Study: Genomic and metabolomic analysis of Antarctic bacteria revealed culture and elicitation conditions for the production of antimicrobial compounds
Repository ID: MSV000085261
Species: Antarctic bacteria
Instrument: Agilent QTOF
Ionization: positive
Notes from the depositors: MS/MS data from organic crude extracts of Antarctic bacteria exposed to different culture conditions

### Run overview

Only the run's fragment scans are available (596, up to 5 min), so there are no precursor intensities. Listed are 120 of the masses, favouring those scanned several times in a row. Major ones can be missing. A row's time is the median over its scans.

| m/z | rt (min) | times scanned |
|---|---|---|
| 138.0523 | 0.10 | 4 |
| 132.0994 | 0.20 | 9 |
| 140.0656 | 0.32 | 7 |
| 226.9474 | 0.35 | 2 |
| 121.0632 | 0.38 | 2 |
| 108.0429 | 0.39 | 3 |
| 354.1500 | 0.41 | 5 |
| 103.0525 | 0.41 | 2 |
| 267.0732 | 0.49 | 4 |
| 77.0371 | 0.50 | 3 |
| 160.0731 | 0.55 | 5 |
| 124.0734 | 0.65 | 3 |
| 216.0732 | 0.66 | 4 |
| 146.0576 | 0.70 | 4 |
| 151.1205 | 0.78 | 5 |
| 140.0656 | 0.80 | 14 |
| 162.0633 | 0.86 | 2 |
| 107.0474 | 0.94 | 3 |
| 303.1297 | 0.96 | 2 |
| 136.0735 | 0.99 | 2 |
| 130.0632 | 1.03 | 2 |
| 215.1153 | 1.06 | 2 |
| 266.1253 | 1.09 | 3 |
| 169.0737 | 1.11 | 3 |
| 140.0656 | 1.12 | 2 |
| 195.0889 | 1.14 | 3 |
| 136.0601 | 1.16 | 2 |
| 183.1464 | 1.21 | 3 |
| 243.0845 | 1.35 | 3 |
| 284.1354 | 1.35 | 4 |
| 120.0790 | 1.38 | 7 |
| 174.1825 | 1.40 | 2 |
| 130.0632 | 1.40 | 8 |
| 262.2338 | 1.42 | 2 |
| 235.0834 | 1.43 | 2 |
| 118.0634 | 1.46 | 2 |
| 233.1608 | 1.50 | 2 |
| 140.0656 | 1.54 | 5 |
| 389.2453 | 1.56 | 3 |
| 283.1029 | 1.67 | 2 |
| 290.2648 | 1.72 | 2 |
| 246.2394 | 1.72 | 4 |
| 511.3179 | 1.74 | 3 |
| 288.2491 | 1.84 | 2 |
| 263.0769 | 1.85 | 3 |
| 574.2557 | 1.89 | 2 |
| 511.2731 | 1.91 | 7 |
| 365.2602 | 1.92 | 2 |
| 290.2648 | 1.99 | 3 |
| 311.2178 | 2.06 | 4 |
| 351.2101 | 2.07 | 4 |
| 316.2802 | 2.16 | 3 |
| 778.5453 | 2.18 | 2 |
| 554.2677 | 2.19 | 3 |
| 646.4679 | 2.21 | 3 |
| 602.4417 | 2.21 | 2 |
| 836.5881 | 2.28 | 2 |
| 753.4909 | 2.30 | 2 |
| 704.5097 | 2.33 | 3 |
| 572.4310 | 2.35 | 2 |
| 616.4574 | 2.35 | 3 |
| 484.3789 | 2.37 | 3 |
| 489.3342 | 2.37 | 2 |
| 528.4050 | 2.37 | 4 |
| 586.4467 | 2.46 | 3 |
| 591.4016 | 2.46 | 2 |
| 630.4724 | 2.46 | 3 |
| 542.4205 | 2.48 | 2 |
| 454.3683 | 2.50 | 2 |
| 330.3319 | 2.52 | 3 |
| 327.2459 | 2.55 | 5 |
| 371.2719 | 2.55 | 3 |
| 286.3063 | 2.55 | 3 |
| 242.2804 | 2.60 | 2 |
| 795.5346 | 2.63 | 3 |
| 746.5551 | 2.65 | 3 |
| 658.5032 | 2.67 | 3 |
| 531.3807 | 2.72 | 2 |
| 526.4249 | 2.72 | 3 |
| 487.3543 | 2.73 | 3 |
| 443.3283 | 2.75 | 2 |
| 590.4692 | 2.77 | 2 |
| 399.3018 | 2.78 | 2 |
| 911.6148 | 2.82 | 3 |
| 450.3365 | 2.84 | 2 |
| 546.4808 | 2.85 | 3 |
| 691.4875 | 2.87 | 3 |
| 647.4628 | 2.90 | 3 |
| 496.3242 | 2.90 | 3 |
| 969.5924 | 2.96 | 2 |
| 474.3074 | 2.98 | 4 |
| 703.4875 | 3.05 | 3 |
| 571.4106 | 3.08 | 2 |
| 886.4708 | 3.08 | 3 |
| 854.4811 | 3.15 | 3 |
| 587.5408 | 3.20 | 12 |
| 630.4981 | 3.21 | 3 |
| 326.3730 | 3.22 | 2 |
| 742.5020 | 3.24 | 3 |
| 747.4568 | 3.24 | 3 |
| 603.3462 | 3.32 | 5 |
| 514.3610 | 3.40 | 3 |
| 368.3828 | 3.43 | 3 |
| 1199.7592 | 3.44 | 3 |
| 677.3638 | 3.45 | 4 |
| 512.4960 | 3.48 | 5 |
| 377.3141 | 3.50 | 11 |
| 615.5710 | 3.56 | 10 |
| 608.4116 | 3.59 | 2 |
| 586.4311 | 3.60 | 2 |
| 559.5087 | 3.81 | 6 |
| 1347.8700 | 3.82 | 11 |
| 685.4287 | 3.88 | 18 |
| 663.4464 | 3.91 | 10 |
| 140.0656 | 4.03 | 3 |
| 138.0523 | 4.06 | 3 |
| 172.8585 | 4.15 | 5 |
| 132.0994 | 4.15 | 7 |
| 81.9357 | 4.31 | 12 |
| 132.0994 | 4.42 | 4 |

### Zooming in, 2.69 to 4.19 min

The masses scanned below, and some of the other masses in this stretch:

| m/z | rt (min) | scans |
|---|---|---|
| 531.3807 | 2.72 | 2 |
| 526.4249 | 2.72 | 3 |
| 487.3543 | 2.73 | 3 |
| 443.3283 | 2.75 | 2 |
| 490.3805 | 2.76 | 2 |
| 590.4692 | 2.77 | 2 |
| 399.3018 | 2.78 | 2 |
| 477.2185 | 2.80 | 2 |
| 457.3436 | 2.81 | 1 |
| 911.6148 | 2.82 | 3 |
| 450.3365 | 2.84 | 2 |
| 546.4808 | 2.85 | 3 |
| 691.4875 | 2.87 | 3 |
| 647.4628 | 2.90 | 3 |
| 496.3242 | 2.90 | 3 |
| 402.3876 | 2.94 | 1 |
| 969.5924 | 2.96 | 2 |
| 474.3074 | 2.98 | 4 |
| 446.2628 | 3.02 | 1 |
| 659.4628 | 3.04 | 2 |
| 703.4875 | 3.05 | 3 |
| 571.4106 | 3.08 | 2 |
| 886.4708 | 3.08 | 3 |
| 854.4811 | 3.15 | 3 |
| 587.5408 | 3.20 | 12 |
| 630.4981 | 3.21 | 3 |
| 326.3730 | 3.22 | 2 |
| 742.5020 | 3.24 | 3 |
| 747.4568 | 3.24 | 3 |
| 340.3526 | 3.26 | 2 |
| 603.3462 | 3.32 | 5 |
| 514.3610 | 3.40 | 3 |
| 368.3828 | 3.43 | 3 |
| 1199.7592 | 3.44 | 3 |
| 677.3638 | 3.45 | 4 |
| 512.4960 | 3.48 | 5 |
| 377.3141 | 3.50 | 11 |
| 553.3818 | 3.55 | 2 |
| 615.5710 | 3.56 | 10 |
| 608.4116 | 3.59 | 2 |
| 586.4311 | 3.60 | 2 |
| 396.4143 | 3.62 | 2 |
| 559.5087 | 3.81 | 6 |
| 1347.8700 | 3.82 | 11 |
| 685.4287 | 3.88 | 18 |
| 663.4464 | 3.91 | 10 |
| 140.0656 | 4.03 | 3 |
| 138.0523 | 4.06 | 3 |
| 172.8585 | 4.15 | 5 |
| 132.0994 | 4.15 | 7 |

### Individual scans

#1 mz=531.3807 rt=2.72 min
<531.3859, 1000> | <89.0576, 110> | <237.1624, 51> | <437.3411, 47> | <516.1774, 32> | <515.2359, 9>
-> Ion formula probably C27H56NaO8+. Another ion of the same compound would help confirm this.

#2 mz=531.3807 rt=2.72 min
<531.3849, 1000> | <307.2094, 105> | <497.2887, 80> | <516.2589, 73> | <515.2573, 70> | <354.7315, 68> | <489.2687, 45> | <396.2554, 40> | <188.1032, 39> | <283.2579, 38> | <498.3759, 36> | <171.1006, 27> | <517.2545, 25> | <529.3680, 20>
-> Ion formula probably C34H52NaO3+. Another ion of the same compound would help confirm this.

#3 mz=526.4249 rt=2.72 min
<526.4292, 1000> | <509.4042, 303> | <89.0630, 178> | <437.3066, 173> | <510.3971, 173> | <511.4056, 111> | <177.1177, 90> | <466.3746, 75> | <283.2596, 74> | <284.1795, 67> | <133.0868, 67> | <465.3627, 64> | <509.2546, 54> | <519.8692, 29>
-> Ion formula probably C34H56NO3+. This scan alone may not settle the call.

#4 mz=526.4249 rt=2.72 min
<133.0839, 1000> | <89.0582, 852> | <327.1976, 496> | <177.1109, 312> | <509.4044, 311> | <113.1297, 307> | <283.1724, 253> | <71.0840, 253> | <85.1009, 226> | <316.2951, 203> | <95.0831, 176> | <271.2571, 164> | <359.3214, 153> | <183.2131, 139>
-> Ion formula probably C34H56NO3+.
Peak assignments: 327.1976 C21H27O3+; 85.1009 C6H13+; 71.0840 C5H11+

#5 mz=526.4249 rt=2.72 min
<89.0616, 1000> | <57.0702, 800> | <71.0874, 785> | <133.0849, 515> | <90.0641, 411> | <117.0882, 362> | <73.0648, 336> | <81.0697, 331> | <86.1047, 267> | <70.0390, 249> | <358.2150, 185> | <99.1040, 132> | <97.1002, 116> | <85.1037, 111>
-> Ion formula probably C34H56NO3+. This scan alone may not settle the call. Some main peaks are unassigned, so the spectrum may be mixed.

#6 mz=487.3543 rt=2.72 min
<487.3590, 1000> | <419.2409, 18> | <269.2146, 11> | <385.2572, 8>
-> Ion formula probably C25H52NaO7+. Another ion of the same compound would help confirm this.

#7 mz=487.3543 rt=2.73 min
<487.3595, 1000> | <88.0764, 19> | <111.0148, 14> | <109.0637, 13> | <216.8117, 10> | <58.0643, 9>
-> Ion formula probably C25H52NaO7+. Another ion of the same compound would help confirm this.

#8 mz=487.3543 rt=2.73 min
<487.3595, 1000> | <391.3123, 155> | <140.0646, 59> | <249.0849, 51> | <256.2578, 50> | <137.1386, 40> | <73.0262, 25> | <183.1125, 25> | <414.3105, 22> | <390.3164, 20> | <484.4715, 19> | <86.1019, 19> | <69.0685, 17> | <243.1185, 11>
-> Ion formula probably C25H52NaO7+. Another ion of the same compound would help confirm this.

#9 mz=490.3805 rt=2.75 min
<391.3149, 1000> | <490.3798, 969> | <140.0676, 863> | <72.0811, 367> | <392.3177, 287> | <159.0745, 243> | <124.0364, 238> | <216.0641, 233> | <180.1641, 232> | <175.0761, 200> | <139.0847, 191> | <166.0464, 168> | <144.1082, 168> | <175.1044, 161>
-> Fragments with one fitting formula: 72.0811 C4H10N+.

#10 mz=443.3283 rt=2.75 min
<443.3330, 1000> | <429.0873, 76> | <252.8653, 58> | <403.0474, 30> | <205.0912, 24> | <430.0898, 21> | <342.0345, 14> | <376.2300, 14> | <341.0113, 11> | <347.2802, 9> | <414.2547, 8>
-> Likely siloxane background ion. This scan alone may not settle the call.

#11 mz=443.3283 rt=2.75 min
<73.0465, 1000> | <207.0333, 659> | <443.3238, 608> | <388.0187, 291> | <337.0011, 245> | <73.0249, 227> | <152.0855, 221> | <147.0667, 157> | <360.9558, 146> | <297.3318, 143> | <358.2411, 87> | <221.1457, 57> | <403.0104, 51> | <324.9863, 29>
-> Likely siloxane background ion. This scan alone may not settle the call.

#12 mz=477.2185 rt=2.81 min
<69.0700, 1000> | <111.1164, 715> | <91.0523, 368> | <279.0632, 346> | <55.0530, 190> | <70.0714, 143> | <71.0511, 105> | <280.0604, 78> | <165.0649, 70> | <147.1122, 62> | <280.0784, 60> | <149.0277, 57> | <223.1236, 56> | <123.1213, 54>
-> [M+Na]+ of C27H34O6; a weak lead is CC(C)C(=O)OCC(C)(C)C(OC(=O)c1ccccc1C(=O)OCc1ccccc1)C(C)C or something close to it. Likely class: Benzene and substituted derivatives. This scan alone may not settle the call.
Peak assignments: 111.1164 C8H15+; 69.0700 C5H9+; 55.0530 C4H7+

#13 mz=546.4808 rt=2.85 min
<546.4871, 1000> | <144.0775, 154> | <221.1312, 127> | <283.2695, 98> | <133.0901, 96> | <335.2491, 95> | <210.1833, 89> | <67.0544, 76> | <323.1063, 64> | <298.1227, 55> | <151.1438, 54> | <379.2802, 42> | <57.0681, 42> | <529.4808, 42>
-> Fragments with one fitting formula: 67.0544 C5H7+, 57.0681 C4H9+.

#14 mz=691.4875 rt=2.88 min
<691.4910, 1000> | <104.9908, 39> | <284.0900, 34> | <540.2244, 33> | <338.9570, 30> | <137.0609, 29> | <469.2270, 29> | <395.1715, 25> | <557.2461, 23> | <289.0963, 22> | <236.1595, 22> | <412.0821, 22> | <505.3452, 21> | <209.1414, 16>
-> Ion formula probably C39H67N2O8+. Another ion of the same compound would help confirm this.

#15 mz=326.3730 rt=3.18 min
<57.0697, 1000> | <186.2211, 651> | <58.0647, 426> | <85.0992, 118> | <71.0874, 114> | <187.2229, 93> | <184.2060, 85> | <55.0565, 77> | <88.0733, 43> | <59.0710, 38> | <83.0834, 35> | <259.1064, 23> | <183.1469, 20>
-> [M]+ of C22H48N: Didecyl-dimethylammonium, CCCCCCCCCC[N+](C)(C)CCCCCCCCCC, or an isomer much like it. Likely class: Organonitrogen compounds.
Peak assignments: 186.2211 C12H28N+; 184.2060 C12H26N+; 58.0647 C3H8N+; 57.0697 C4H9+

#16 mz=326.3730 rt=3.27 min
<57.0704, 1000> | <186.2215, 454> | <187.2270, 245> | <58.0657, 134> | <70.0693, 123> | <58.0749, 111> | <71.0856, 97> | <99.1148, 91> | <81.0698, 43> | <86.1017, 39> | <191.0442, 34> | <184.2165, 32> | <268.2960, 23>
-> [M]+ of C22H48N: Didecyl-dimethylammonium, CCCCCCCCCC[N+](C)(C)CCCCCCCCCC, or an isomer much like it. Likely class: Organonitrogen compounds.
Peak assignments: 186.2215 C12H28N+; 71.0856 C5H11+; 58.0657 C3H8N+; 57.0704 C4H9+

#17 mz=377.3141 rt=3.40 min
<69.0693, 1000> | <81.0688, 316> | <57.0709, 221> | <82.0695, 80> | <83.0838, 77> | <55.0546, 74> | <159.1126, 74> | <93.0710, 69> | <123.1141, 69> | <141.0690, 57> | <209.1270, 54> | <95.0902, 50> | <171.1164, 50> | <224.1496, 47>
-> Fragments with one fitting formula: 93.0710 C7H9+, 83.0838 C6H11+, 69.0693 C5H9+, 57.0709 C4H9+, 55.0546 C4H7+. Candidate ion formulas, none certain: C23H41N2O2+, score 0.45.

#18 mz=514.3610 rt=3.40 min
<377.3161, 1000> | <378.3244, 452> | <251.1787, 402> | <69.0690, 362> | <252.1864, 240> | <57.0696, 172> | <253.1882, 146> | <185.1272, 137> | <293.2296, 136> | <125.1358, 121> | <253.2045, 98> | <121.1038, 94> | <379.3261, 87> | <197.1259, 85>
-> Fragments with one fitting formula: 69.0690 C5H9+, 57.0696 C4H9+. Candidate ion formulas, none certain: C30H48N3O4+, score 0.14.

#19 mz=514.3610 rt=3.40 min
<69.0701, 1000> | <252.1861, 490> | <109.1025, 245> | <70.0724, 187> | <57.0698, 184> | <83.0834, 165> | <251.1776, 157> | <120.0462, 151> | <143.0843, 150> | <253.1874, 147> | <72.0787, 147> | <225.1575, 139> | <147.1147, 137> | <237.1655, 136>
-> Fragments with one fitting formula: 69.0701 C5H9+, 57.0698 C4H9+.

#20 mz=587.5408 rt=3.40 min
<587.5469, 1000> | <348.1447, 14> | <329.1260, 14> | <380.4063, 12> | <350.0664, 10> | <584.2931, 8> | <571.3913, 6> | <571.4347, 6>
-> Ion formula C36H72N2NaO2+; adduct and structure open. Another ion of the same compound would help confirm this.

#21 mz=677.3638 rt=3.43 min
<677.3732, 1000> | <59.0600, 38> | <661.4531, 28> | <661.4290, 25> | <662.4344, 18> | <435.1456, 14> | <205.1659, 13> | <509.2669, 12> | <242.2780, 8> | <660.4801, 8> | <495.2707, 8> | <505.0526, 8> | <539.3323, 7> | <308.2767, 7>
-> Ion formula probably C41H49N4O5+. This scan alone may not settle the call.

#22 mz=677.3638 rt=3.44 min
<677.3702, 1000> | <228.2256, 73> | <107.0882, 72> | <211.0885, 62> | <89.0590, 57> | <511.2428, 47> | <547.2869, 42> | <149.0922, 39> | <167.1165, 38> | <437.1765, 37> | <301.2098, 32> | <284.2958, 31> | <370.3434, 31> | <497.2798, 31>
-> Ion formula probably C41H49N4O5+. This scan alone may not settle the call.
Peak assignments: 677.3702 precursor; 511.2428 C33H35O5+; 301.2098 C15H29N2O4+; 167.1165 C9H15N2O+; 149.0922 C5H13N2O3+

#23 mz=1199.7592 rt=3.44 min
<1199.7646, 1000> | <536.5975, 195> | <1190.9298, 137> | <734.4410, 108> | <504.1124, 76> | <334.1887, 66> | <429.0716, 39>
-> Ion formula probably C73H108NaO12+. This scan alone may not settle the call.

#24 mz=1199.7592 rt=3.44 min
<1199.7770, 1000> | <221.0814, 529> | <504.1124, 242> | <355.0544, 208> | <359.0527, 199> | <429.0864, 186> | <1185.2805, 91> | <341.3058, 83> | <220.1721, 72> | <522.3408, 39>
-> Likely Antioxidant 1010, CC(C)(C)c1cc(CCC(=O)OCC(COC(=O)CCc2cc(C(C)(C)C)c(O)c(C(C)(C)C)c2)(COC(=O)CCc2cc(C(C)(C)C)c(O)c(C(C)(C)C)c2)COC(=O)CCc2cc(C(C)(C)C)c(O)c(C(C)(C)C)c2)cc(C(C)(C)C)c1O (C73H108O12, [M+Na]+). Likely class: Carboxylic acids and derivatives. This scan alone may not settle the call.
Peak assignments: 1199.7770 precursor; 341.3058 C21H41O3+; 221.0814 C12H13O4+
Structure candidates for C73H108O12 [M+Na]+, most likely first: Antioxidant 1010, CC(C)(C)c1cc(CCC(=O)OCC(COC(=O)CCc2cc(C(C)(C)C)c(O)c(C(C)(C)C)c2)(COC(=O)CCc2cc(C(C)(C)C)c(O)c(C(C)(C)C)c2)COC(=O)CCc2cc(C(C)(C)C)c(O)c(C(C)(C)C)c2)cc(C(C)(C)C)c1O, p=86%; none of these, p=14%

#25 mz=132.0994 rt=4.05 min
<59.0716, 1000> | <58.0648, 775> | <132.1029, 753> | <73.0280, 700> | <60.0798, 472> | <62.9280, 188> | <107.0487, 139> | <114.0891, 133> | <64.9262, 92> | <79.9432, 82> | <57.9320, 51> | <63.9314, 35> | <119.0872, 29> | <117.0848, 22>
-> Likely formula C6H13NO2 ([M+H]+, ion C6H14NO2+).
Peak assignments: 132.1029 precursor; 73.0280 C3H5O2+; 60.0798 C3H10N+; 58.0648 C3H8N+
Structure candidates for C6H13NO2 [M+H]+, most likely first: Alanine betaine, CC(C(=O)[O-])[N+](C)(C)C, p=11%; none of these, p=89%

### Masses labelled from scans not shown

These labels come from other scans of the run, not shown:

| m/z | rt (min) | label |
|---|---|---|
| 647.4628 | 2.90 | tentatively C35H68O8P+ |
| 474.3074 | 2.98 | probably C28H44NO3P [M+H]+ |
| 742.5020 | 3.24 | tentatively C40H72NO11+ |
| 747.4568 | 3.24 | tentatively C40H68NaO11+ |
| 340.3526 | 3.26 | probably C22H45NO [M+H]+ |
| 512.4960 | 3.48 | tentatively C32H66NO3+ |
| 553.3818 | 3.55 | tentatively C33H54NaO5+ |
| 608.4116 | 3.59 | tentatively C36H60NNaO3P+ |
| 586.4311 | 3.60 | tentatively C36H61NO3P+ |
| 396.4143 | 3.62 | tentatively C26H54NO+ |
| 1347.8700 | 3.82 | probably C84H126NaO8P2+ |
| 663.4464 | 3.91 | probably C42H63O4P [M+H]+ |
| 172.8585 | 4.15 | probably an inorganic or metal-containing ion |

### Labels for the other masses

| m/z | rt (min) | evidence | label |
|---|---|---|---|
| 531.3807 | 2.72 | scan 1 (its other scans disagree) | tentatively C27H56NaO8+ |
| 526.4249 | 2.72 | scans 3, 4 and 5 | tentatively C34H56NO3+ |
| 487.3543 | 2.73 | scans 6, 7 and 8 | tentatively C25H52NaO7+ |
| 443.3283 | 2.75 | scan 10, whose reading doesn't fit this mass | unassigned |
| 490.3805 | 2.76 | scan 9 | unassigned |
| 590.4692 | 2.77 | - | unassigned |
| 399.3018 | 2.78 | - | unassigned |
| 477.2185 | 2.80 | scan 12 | tentatively CC(C)C(=O)OCC(C)(C)C(OC(=O)c1ccccc1C(=O)OCc1ccccc1)C(C)C or an isomer, C27H34O6 [M+Na]+, usually a lab contaminant |
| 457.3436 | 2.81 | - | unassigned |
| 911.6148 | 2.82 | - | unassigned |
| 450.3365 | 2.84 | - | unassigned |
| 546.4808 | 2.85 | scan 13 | unassigned |
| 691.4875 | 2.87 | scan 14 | tentatively C39H67N2O8+ |
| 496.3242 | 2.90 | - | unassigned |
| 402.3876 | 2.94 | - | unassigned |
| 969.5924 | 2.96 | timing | probably [2M+Na]+ of the molecule that gives 474.3074 (C28H44NO3P) |
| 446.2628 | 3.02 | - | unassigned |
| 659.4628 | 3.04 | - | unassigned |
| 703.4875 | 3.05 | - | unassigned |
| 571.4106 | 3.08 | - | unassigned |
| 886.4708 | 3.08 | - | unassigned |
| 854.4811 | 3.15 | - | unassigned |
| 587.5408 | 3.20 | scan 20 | probably C36H72N2NaO2+ |
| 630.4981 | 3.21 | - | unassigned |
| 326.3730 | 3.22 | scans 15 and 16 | Didecyl-dimethylammonium or an isomer, C22H48N [M]+, usually a lab contaminant |
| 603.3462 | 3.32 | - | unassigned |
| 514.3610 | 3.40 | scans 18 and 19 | unassigned |
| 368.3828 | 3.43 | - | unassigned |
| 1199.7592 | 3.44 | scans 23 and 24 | likely Antioxidant 1010, C73H108O12 [M+Na]+, usually a lab contaminant |
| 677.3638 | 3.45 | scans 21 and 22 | tentatively C41H49N4O5+ |
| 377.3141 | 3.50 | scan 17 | unassigned |
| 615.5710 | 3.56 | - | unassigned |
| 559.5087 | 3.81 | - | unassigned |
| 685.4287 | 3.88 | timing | probably [M+Na]+ of the molecule that gives 663.4464 (C42H63O4P) |
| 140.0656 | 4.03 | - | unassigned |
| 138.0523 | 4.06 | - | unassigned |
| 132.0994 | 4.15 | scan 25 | probably C6H13NO2 [M+H]+ |

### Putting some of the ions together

- At 2.98 min, 2 masses probably come from one molecule, C28H44NO3P: 474.3074 [M+H]+ and 969.5924 [2M+Na]+.
- At 3.91 min, 2 masses probably come from one molecule, C42H63O4P: 663.4464 [M+H]+ and 685.4287 [M+Na]+.